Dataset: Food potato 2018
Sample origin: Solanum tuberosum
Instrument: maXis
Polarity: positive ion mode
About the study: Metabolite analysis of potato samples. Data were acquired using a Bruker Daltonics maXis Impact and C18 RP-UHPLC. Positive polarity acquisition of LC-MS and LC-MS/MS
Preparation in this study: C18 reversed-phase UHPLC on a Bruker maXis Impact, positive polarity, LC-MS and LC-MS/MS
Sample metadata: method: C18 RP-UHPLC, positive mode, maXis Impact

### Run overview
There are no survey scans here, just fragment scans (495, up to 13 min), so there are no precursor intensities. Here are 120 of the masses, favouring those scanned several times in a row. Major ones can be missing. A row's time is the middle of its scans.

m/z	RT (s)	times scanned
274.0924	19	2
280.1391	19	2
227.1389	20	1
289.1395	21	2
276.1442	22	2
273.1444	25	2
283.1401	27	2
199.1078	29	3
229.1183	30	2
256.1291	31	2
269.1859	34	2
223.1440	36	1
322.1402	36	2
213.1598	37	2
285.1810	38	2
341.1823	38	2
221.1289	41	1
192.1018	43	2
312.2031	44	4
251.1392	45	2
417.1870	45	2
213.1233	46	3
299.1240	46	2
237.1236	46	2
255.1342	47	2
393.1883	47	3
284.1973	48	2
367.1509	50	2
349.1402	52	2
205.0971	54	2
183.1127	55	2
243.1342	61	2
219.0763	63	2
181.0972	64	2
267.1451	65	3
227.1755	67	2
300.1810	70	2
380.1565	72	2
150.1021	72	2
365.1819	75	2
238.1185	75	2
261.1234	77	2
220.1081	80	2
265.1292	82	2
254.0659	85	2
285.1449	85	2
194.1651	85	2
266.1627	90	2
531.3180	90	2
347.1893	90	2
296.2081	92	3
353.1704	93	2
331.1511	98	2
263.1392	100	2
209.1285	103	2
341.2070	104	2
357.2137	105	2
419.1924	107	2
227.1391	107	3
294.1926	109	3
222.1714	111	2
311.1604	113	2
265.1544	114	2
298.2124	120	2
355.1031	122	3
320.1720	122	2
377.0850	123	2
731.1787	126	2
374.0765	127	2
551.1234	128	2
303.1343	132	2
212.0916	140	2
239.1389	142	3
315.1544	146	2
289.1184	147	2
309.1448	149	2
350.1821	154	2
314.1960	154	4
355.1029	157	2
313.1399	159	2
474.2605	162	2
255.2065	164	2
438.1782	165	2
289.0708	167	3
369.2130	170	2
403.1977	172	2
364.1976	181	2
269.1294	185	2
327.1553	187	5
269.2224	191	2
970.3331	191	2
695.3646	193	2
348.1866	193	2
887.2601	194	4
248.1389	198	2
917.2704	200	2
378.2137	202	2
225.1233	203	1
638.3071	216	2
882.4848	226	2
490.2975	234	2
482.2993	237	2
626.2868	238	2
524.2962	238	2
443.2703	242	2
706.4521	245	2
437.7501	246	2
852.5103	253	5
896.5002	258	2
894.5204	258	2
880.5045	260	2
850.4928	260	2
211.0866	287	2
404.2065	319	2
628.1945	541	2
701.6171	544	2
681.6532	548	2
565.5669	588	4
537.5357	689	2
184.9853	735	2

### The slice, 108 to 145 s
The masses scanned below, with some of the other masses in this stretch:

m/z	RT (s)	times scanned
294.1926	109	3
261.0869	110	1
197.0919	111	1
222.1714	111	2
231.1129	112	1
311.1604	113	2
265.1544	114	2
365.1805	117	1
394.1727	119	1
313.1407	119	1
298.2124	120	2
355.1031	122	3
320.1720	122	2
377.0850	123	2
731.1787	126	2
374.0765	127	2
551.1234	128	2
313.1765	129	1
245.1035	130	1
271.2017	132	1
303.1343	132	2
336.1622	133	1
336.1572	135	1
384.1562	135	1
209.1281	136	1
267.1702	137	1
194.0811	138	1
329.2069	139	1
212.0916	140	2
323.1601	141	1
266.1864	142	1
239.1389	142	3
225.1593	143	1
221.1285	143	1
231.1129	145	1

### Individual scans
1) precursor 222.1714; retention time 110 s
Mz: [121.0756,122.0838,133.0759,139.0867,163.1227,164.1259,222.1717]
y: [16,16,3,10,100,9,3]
C11H20N5+; most likely C11H19N5 as [M+H]+. No structure assigned. Confidence 0.99. Class: Diazines.
Peak assignments: m/z 222.1717 precursor; m/z 163.1227 C10H15N2+ loss of CH5N3; m/z 122.0838 C7H10N2+•; m/z 121.0756 C7H9N2+ loss of C4H11N3

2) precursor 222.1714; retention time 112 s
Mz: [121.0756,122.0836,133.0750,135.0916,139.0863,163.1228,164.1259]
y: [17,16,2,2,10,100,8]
C11H20N5+; most likely C11H19N5 as [M+H]+. No structure assigned. Confidence 0.99. Class: Diazines.
Peak assignments: m/z 163.1228 C10H15N2+ loss of CH5N3; m/z 122.0836 C7H10N2+•; m/z 121.0756 C7H9N2+ loss of C4H11N3

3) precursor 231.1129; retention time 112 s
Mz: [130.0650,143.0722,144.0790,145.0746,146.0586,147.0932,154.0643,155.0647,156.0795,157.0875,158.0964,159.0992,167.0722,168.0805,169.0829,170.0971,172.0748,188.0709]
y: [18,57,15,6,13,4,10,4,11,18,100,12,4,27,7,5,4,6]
[M+H]+ of Tetrahydroharman-3-carboxylic acid (C13H14N2O2); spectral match. c12[nH]c3ccccc3c1CC(C(=O)O)NC2C Isomers are not excluded. Class: Alkaloids and derivatives > Harmala alkaloids.
Peak assignments: m/z 188.0709 C11H10NO2+ loss of C2H5N; m/z 170.0971 C12H12N+ loss of CH3NO2; m/z 168.0805 C12H10N+ loss of CH5NO2; m/z 158.0964 C11H12N+ loss of C2H3NO2; m/z 157.0875 C11H11N+•; m/z 156.0795 C11H10N+ loss of C2H5NO2; m/z 154.0643 C11H8N+ loss of C2H7NO2; m/z 143.0722 C10H9N+•; m/z 130.0650 C9H8N+ indolylmethyl (quinolinium)

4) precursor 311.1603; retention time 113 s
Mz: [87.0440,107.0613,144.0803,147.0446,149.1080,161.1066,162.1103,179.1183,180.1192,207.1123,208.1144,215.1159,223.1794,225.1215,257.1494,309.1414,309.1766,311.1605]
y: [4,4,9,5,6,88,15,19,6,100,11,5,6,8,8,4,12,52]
Best formula C15H22N2O5 as [M+H]+; not identified further.
Peak assignments: m/z 311.1605 precursor; m/z 257.1494 C12H21N2O4+ loss of C3H2O; m/z 223.1794 C13H23N2O+ loss of C2O4; m/z 207.1123 C11H15N2O2+ loss of C4H8O3; m/z 179.1183 C10H15N2O+ loss of C5H8O4; m/z 161.1066 C10H13N2+ loss of C5H10O5; m/z 149.1080 C9H13N2+ loss of C6H10O5; m/z 147.0446 C9H7O2+ loss of C6H16N2O3; m/z 144.0803 C10H10N+ loss of C5H13NO5; m/z 87.0440 C4H7O2+

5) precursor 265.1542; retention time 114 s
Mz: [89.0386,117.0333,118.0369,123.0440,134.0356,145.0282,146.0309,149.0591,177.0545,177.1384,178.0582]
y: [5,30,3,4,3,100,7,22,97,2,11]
Level 2: Feruloylputrescine | C14H20N2O3 | [M+H]+ | NCCCCNC(=O)C=Cc1ccc(O)c(OC)c1. Class: Phenylpropanoids and polyketides / Cinnamic acids and derivatives.
Peak assignments: m/z 177.0545 C10H9O3+ feruloyl acylium; m/z 149.0591 C9H9O2+ (*C=Cc1ccc(O)c(OC)c1); m/z 145.0282 C9H5O2+; m/z 117.0333 C8H5O+ loss of C6H16N2O2; m/z 89.0386 C7H5+ loss of C7H16N2O3

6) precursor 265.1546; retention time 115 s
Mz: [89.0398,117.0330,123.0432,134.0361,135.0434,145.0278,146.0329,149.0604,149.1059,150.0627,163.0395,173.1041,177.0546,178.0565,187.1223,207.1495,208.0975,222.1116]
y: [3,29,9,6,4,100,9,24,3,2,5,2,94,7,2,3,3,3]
Tentative: Feruloylputrescine (C14H20N2O3, [M+H]+), COc1cc(C=CC(=O)NCCCCN)ccc1O, or a close isomer. (Phenylpropanoids and polyketides > Cinnamic acids and derivatives).
Peak assignments: m/z 177.0546 C10H9O3+ loss of C4H12N2; m/z 163.0395 C9H7O3+ loss of C5H14N2; m/z 149.0604 C9H9O2+ loss of C5H12N2O; m/z 145.0278 C9H5O2+; m/z 135.0434 C8H7O2+ loss of C6H14N2O; m/z 117.0330 C8H5O+ loss of C6H16N2O2

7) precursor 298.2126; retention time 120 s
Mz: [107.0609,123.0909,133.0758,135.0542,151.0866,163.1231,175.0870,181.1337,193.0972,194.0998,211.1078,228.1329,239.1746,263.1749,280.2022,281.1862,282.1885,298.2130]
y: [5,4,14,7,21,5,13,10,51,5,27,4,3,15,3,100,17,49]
The ion is C15H28N3O3+. Confidence 0.99.
Peak assignments: m/z 298.2130 precursor; m/z 281.1862 C15H25N2O3+ loss of NH3; m/z 263.1749 C15H23N2O2+ loss of H2O + NH3; m/z 211.1078 C10H15N2O3+ loss of C5H13N; m/z 181.1337 C10H17N2O+ loss of C5H11NO2; m/z 163.1231 C10H15N2+ loss of C5H13NO3; m/z 151.0866 C8H11N2O+ loss of C7H17NO2; m/z 135.0542 C7H7N2O+; m/z 133.0758 C8H9N2+; m/z 107.0609 C6H7N2+ loss of C9H21NO3

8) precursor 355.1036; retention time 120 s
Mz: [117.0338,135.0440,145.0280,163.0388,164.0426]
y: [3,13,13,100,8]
[M+H]+ of Chlorogenic Acid (C16H18O9); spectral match. C1(O)C(O)CC(O)(C(=O)O)CC1OC(=O)C=Cc1ccc(O)c(O)c1 Ambiguous: Cryptochlorogenic acid (O=C(C=Cc1ccc(O)c(O)c1)OC1C(O)CC(O)(C(=O)O)CC1O) fits too. Belongs to Organic oxygen compounds / Organooxygen compounds.
Peak assignments: m/z 163.0388 C9H7O3+ loss of C7H12O6; m/z 145.0280 C9H5O2+; m/z 135.0440 C8H7O2+; m/z 117.0338 C8H5O+

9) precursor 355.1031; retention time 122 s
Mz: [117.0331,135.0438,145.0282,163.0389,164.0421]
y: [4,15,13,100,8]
Putatively Chlorogenic Acid (C16H18O9, [M+H]+): O=C(C=Cc1ccc(O)c(O)c1)OC1CC(O)(C(=O)O)CC(O)C1O Could also be Cryptochlorogenic acid (O=C(C=Cc1ccc(O)c(O)c1)OC1C(O)CC(O)(C(=O)O)CC1O). Belongs to Organic oxygen compounds > Organooxygen compounds.
Peak assignments: m/z 163.0389 C9H7O3+ loss of C7H12O6; m/z 145.0282 C9H5O2+; m/z 135.0438 C8H7O2+; m/z 117.0331 C8H5O+

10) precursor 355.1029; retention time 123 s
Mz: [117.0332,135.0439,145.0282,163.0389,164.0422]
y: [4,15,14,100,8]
Neutral formula C16H18O9 ([M+H]+); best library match Chlorogenic Acid, SMILES O=C(C=Cc1ccc(O)c(O)c1)OC1CC(O)(C(=O)O)CC(O)C1O. The spectrum does not separate it from Cryptochlorogenic acid (O=C(C=Cc1ccc(O)c(O)c1)OC1C(O)CC(O)(C(=O)O)CC1O). Class: Organic oxygen compounds > Organooxygen compounds.
Peak assignments: m/z 163.0389 C9H7O3+ loss of C7H12O6; m/z 145.0282 C9H5O2+; m/z 135.0439 C8H7O2+; m/z 117.0332 C8H5O+

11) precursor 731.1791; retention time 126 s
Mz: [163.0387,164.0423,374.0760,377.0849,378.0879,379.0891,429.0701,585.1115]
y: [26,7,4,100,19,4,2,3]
Appears at about the same time as scan 8, and the two masses fit one molecule, C16H18O9, as [M+H]+ there and [2M+Na]+ here. That would make the ion C32H36NaO18+.
Peak assignments: m/z 163.0387 C9H7O3+

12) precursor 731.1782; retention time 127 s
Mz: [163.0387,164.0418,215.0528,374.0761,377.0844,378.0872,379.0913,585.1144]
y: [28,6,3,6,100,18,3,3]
Appears at about the same time as scan 8, and the two masses fit one molecule, C16H18O9, as [M+H]+ there and [2M+Na]+ here. The ion is then C32H36NaO18+.
Peak assignments: m/z 163.0387 C9H7O3+

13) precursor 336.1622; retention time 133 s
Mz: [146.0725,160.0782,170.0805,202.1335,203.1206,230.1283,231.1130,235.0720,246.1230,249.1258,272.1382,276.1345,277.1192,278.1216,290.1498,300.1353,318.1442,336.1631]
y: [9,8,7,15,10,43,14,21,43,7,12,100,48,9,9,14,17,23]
Likely calcium adduct ion: CaC17H28O4+. Confidence 0.67.

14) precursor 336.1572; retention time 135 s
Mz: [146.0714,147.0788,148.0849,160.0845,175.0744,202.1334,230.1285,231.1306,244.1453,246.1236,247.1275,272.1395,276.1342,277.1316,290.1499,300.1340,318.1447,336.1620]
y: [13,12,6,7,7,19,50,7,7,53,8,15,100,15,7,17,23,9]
Tentative formulas, best first: C16H22N3O5+, score 0.24. Mass differences fit H2O to 318.1447, C2H4O2 to 276.1342, CH2O2 + H2O to 272.1395.

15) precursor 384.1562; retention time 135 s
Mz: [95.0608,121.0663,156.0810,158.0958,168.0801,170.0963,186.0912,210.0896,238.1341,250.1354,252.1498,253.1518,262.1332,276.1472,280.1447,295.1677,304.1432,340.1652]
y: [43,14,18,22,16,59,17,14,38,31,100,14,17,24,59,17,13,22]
Likely calcium adduct ion: CaC16H28N2O6+. Confidence 0.57.

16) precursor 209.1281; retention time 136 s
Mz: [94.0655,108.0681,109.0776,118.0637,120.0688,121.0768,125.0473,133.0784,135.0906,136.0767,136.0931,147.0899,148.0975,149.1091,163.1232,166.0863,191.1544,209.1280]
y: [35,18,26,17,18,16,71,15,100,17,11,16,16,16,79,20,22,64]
The ion is C11H17N2O2+. Confidence 0.97. Class: Carboxylic acids and derivatives. This scan alone may not settle the call.
Peak assignments: m/z 209.1280 precursor; m/z 166.0863 C9H12NO2+ loss of C2H5N; m/z 163.1232 C10H15N2+ loss of CH2O2; m/z 135.0906 C8H11N2+ loss of C3H6O2; m/z 125.0473 C6H7NO2+•; m/z 120.0688 C7H8N2+•; m/z 108.0681 C6H8N2+•; m/z 94.0655 C6H8N+ loss of C5H9NO2

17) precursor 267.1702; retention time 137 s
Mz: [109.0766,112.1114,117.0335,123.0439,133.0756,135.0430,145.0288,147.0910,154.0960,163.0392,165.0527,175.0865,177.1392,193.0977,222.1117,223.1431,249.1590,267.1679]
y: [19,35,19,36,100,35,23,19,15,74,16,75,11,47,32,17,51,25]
Level 4: C14H23N2O3+.
Peak assignments: m/z 267.1679 precursor; m/z 249.1590 C14H21N2O2+ loss of H2O; m/z 223.1431 C12H19N2O2+ loss of C2H4O; m/z 222.1117 C12H16NO3+ loss of C2H7N; m/z 193.0977 C10H13N2O2+ loss of C4H10O; m/z 177.1392 C11H17N2+ loss of C3H6O3; m/z 147.0910 C9H11N2+ loss of C5H12O3; m/z 145.0288 C9H5O2+; m/z 135.0430 C8H7O2+ loss of C6H16N2O; m/z 133.0756 C8H9N2+ loss of C6H14O3; m/z 123.0439 C7H7O2+ loss of C7H16N2O; m/z 117.0335 C8H5O+; m/z 112.1114 C7H14N+ loss of C7H9NO3; m/z 109.0766 C6H9N2+ loss of C8H14O3

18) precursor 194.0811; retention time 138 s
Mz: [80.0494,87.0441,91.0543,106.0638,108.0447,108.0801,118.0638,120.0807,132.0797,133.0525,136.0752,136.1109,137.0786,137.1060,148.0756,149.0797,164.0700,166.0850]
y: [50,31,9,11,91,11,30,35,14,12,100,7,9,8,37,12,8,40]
The ion is C10H12NO3+. Confidence 0.99.
Peak assignments: m/z 166.0850 C9H12NO2+ loss of CO; m/z 164.0700 C9H10NO2+ loss of CH2O; m/z 148.0756 C9H10NO+ loss of CH2O2; m/z 136.0752 C8H10NO+ loss of C2H2O2; m/z 133.0525 C8H7NO+•; m/z 132.0797 C9H10N+ loss of CH2O3; m/z 120.0807 C8H10N+ loss of C2H2O3; m/z 108.0801 C7H10N+ loss of C3H2O3; m/z 108.0447 C6H6NO+ loss of C4H6O2; m/z 91.0543 C7H7+ loss of C3H5NO3; m/z 87.0441 C4H7O2+ loss of C6H5NO; m/z 80.0494 C5H6N+ loss of C5H6O3

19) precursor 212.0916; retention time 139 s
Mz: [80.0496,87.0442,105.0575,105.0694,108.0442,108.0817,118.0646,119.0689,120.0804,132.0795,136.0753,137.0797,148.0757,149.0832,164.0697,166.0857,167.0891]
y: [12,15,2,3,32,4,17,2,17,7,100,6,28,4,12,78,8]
C10H14NO4+; most likely C10H13NO4 as [M+H]+. No structure assigned. Confidence 0.96.
Peak assignments: m/z 166.0857 C9H12NO2+ loss of CH2O2; m/z 164.0697 C9H10NO2+ loss of CH4O2; m/z 148.0757 C9H10NO+ loss of CH2O2 + H2O; m/z 136.0753 C8H10NO+ loss of C2H4O3; m/z 120.0804 C8H10N+ loss of C2H4O4; m/z 118.0646 C8H8N+ loss of C2H6O4; m/z 108.0442 C6H6NO+ loss of C4H8O3; m/z 87.0442 C4H7O2+ loss of C6H7NO2; m/z 80.0496 C5H6N+ loss of C5H8O4
Possible structures for C10H13NO4 [M+H]+ (probability): 4-[2-formyl-5-(hydroxymethyl)pyrrol-1-yl]butanoic acid, O=Cc1ccc(CO)n1CCCC(=O)O: 33%; 2-[2-formyl-5-(hydroxymethyl)pyrrol-1-yl]butanoic acid, CCC(C(=O)O)n1c(C=O)ccc1CO: 4%; something else: 63%

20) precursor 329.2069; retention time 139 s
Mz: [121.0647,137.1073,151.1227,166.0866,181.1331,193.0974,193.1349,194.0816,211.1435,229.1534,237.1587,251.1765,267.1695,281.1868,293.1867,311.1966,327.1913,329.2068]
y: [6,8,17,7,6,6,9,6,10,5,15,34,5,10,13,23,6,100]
C16H29N2O5+; most likely C16H28N2O5 as [M+H]+. No structure assigned. Confidence 0.76.
Peak assignments: m/z 329.2068 precursor; m/z 311.1966 C16H27N2O4+ loss of H2O; m/z 293.1867 C16H25N2O3+ loss of 2 H2O; m/z 281.1868 C15H25N2O3+ loss of CH4O2; m/z 267.1695 C14H23N2O3+ loss of C2H6O2; m/z 237.1587 C13H21N2O2+ loss of C3H8O3; m/z 229.1534 C11H21N2O3+ loss of C5H8O2; m/z 211.1435 C11H19N2O2+ loss of C5H10O3; m/z 181.1331 C10H17N2O+ loss of C6H12O4; m/z 166.0866 C9H12NO2+ loss of C7H17NO3; m/z 151.1227 C9H15N2+ loss of C7H14O5; m/z 137.1073 C8H13N2+ loss of C8H16O5; m/z 121.0647 C8H9O+

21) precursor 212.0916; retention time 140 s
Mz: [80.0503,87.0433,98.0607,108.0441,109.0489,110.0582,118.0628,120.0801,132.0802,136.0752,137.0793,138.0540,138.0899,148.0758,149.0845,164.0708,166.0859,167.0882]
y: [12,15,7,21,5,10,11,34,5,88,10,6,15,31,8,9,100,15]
C10H14NO4+; most likely C10H13NO4 as [M+H]+. No structure assigned. Confidence 0.95.
Peak assignments: m/z 166.0859 C9H12NO2+ loss of CH2O2; m/z 164.0708 C9H10NO2+ loss of CH4O2; m/z 148.0758 C9H10NO+ loss of CH2O2 + H2O; m/z 138.0540 C7H8NO2+ loss of C3H6O2; m/z 136.0752 C8H10NO+ loss of C2H4O3; m/z 132.0802 C9H10N+ loss of CH4O4; m/z 120.0801 C8H10N+ loss of C2H4O4; m/z 108.0441 C6H6NO+ loss of C4H8O3; m/z 98.0607 C5H8NO+ loss of C5H6O3; m/z 87.0433 C4H7O2+ loss of C6H7NO2
Possible structures for C10H13NO4 [M+H]+ (probability): 4-[2-formyl-5-(hydroxymethyl)pyrrol-1-yl]butanoic acid, O=Cc1ccc(CO)n1CCCC(=O)O: 33%; 2-[2-formyl-5-(hydroxymethyl)pyrrol-1-yl]butanoic acid, CCC(C(=O)O)n1c(C=O)ccc1CO: 4%; something else: 63%

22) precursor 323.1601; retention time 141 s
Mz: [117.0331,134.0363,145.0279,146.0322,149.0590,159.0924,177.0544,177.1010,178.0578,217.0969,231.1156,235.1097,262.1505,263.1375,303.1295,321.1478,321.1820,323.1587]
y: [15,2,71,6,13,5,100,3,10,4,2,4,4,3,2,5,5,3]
C16H23N2O5+; most likely C16H22N2O5 as [M+H]+. No structure assigned. Confidence 0.95. Class: Cinnamic acids and derivatives.
Peak assignments: m/z 323.1587 precursor; m/z 177.0544 C10H9O3+ loss of C6H14N2O2; m/z 159.0924 C10H11N2+ loss of C6H12O5; m/z 149.0590 C9H9O2+ loss of C7H14N2O3; m/z 145.0279 C9H5O2+ loss of C7H18N2O3; m/z 117.0331 C8H5O+
Possible structures for C16H22N2O5 [M+H]+ (probability): Feruloyl lysine, COc1cc(C=CC(=O)NCCCCC(N)C(=O)O)ccc1O (in silico): 12%; COc1cc(C=CC(=O)NC(CCCCN)C(=O)O)ccc1O (in silico): 3%; something else: 85%

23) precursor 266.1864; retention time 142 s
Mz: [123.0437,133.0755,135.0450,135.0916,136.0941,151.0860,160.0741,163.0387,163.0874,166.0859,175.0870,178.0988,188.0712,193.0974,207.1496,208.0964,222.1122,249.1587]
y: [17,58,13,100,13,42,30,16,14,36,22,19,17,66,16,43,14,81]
Best ion formula, uncertain: C14H24N3O2+. Confidence 0.78.
Peak assignments: m/z 249.1587 C14H21N2O2+ loss of NH3; m/z 207.1496 C12H19N2O+ loss of C2H5NO; m/z 193.0974 C10H13N2O2+ loss of C4H11N; m/z 178.0988 C11H14O2+•; m/z 166.0859 C9H12NO2+ loss of C5H12N2; m/z 151.0860 C8H11N2O+ loss of C6H13NO; m/z 135.0916 C8H11N2+ loss of C6H13NO2; m/z 133.0755 C8H9N2+ loss of C6H15NO2; m/z 123.0437 C7H7O2+ loss of C7H17N3

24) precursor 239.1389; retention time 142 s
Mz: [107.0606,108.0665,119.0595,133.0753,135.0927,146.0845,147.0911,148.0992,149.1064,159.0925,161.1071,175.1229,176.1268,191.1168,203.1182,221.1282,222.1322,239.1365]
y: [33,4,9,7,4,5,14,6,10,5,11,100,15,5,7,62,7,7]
C12H19N2O3+; most likely C12H18N2O3 as [M+H]+. No structure assigned. Confidence 0.97.
Peak assignments: m/z 239.1365 precursor; m/z 221.1282 C12H17N2O2+ loss of H2O; m/z 203.1182 C12H15N2O+ loss of 2 H2O; m/z 191.1168 C11H15N2O+ loss of CH4O2; m/z 175.1229 C11H15N2+ loss of CH2O2 + H2O; m/z 161.1071 C10H13N2+ loss of C2H6O3; m/z 149.1064 C9H13N2+ loss of C3H6O3; m/z 147.0911 C9H11N2+ loss of C3H8O3; m/z 133.0753 C8H9N2+ loss of C4H10O3; m/z 119.0595 C7H7N2+ loss of C5H12O3; m/z 107.0606 C6H7N2+ loss of C6H12O3

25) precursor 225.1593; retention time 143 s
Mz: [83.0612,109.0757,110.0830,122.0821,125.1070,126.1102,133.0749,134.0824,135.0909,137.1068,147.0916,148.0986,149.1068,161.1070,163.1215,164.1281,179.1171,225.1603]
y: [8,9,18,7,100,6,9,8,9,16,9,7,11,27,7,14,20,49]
Best ion formula, uncertain: C12H21N2O2+. The call may need more than this one scan. Confidence 0.53.
Peak assignments: m/z 225.1603 precursor; m/z 179.1171 C10H15N2O+ loss of C2H6O; m/z 161.1070 C10H13N2+; m/z 149.1068 C9H13N2+ loss of C3H8O2; m/z 147.0916 C9H11N2+; m/z 137.1068 C8H13N2+ loss of C4H8O2; m/z 135.0909 C8H11N2+ loss of C4H10O2; m/z 125.1070 C7H13N2+ loss of C5H8O2; m/z 109.0757 C6H9N2+ loss of C6H12O2; m/z 83.0612 C4H7N2+ loss of C8H14O2

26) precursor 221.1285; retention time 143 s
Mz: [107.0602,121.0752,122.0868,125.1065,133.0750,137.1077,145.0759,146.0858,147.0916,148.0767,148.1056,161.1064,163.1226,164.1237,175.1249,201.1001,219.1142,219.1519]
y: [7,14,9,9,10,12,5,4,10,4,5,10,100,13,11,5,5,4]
C12H17N2O2+; most likely C12H16N2O2 as [M+H]+. No structure assigned. Confidence 0.73.
Peak assignments: m/z 163.1226 C10H15N2+ loss of C2H2O2; m/z 161.1064 C10H13N2+ loss of C2H4O2; m/z 147.0916 C9H11N2+ loss of C3H6O2; m/z 145.0759 C9H9N2+ loss of C3H8O2; m/z 137.1077 C8H13N2+ loss of C4H4O2; m/z 133.0750 C8H9N2+ loss of C4H8O2; m/z 125.1065 C7H13N2+ loss of C5H4O2; m/z 121.0752 C7H9N2+ loss of C5H8O2; m/z 107.0602 C6H7N2+ loss of C6H10O2

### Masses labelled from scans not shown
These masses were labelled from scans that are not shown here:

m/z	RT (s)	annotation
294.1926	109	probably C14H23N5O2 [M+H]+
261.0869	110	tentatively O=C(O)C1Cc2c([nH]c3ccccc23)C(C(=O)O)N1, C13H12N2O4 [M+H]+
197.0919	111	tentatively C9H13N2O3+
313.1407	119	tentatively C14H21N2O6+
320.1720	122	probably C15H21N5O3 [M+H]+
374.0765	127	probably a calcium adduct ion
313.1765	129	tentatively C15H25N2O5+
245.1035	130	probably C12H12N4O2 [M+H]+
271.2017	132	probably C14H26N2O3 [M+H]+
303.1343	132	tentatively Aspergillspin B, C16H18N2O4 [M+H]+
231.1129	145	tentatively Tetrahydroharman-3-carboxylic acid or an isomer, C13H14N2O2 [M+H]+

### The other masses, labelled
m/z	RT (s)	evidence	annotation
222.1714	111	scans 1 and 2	probably C11H19N5 [M+H]+
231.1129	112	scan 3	putatively Tetrahydroharman-3-carboxylic acid, C13H14N2O2 [M+H]+
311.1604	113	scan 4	probably C15H22N2O5 [M+H]+
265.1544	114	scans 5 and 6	putatively Feruloylputrescine, C14H20N2O3 [M+H]+
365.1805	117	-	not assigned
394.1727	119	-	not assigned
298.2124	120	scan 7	C15H28N3O3+
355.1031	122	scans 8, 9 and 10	putatively Chlorogenic Acid or an isomer, C16H18O9 [M+H]+
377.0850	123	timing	probably [M+Na]+ of the molecule that gives 355.1031 (putatively Chlorogenic Acid or an isomer)
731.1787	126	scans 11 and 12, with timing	probably [2M+Na]+ of the molecule that gives 355.1031 (putatively Chlorogenic Acid or an isomer)
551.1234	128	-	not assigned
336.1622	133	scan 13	probably a calcium adduct ion
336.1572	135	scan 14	not assigned
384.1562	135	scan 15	probably a calcium adduct ion
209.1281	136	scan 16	probably C11H17N2O2+
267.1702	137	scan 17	C14H23N2O3+
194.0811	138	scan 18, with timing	probably [M+H-H2O]+ of the molecule that gives 212.0916 (C10H13NO4)
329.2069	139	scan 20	probably C16H28N2O5 [M+H]+
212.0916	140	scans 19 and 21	probably C10H13NO4 [M+H]+
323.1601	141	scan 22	probably C16H22N2O5 [M+H]+
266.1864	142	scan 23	tentatively C14H24N3O2+
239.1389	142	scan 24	probably C12H18N2O3 [M+H]+
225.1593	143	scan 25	tentatively C12H21N2O2+
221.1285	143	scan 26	probably C12H16N2O2 [M+H]+

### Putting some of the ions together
- At 122 s, 3 masses probably come from one molecule, putatively Chlorogenic Acid or an isomer (C16H18O9): 355.1031 [M+H]+, 377.0850 [M+Na]+ and 731.1787 [2M+Na]+.
- At 140 s, 2 masses probably come from one molecule, C10H13NO4: 212.0916 [M+H]+ and 194.0811 [M+H-H2O]+.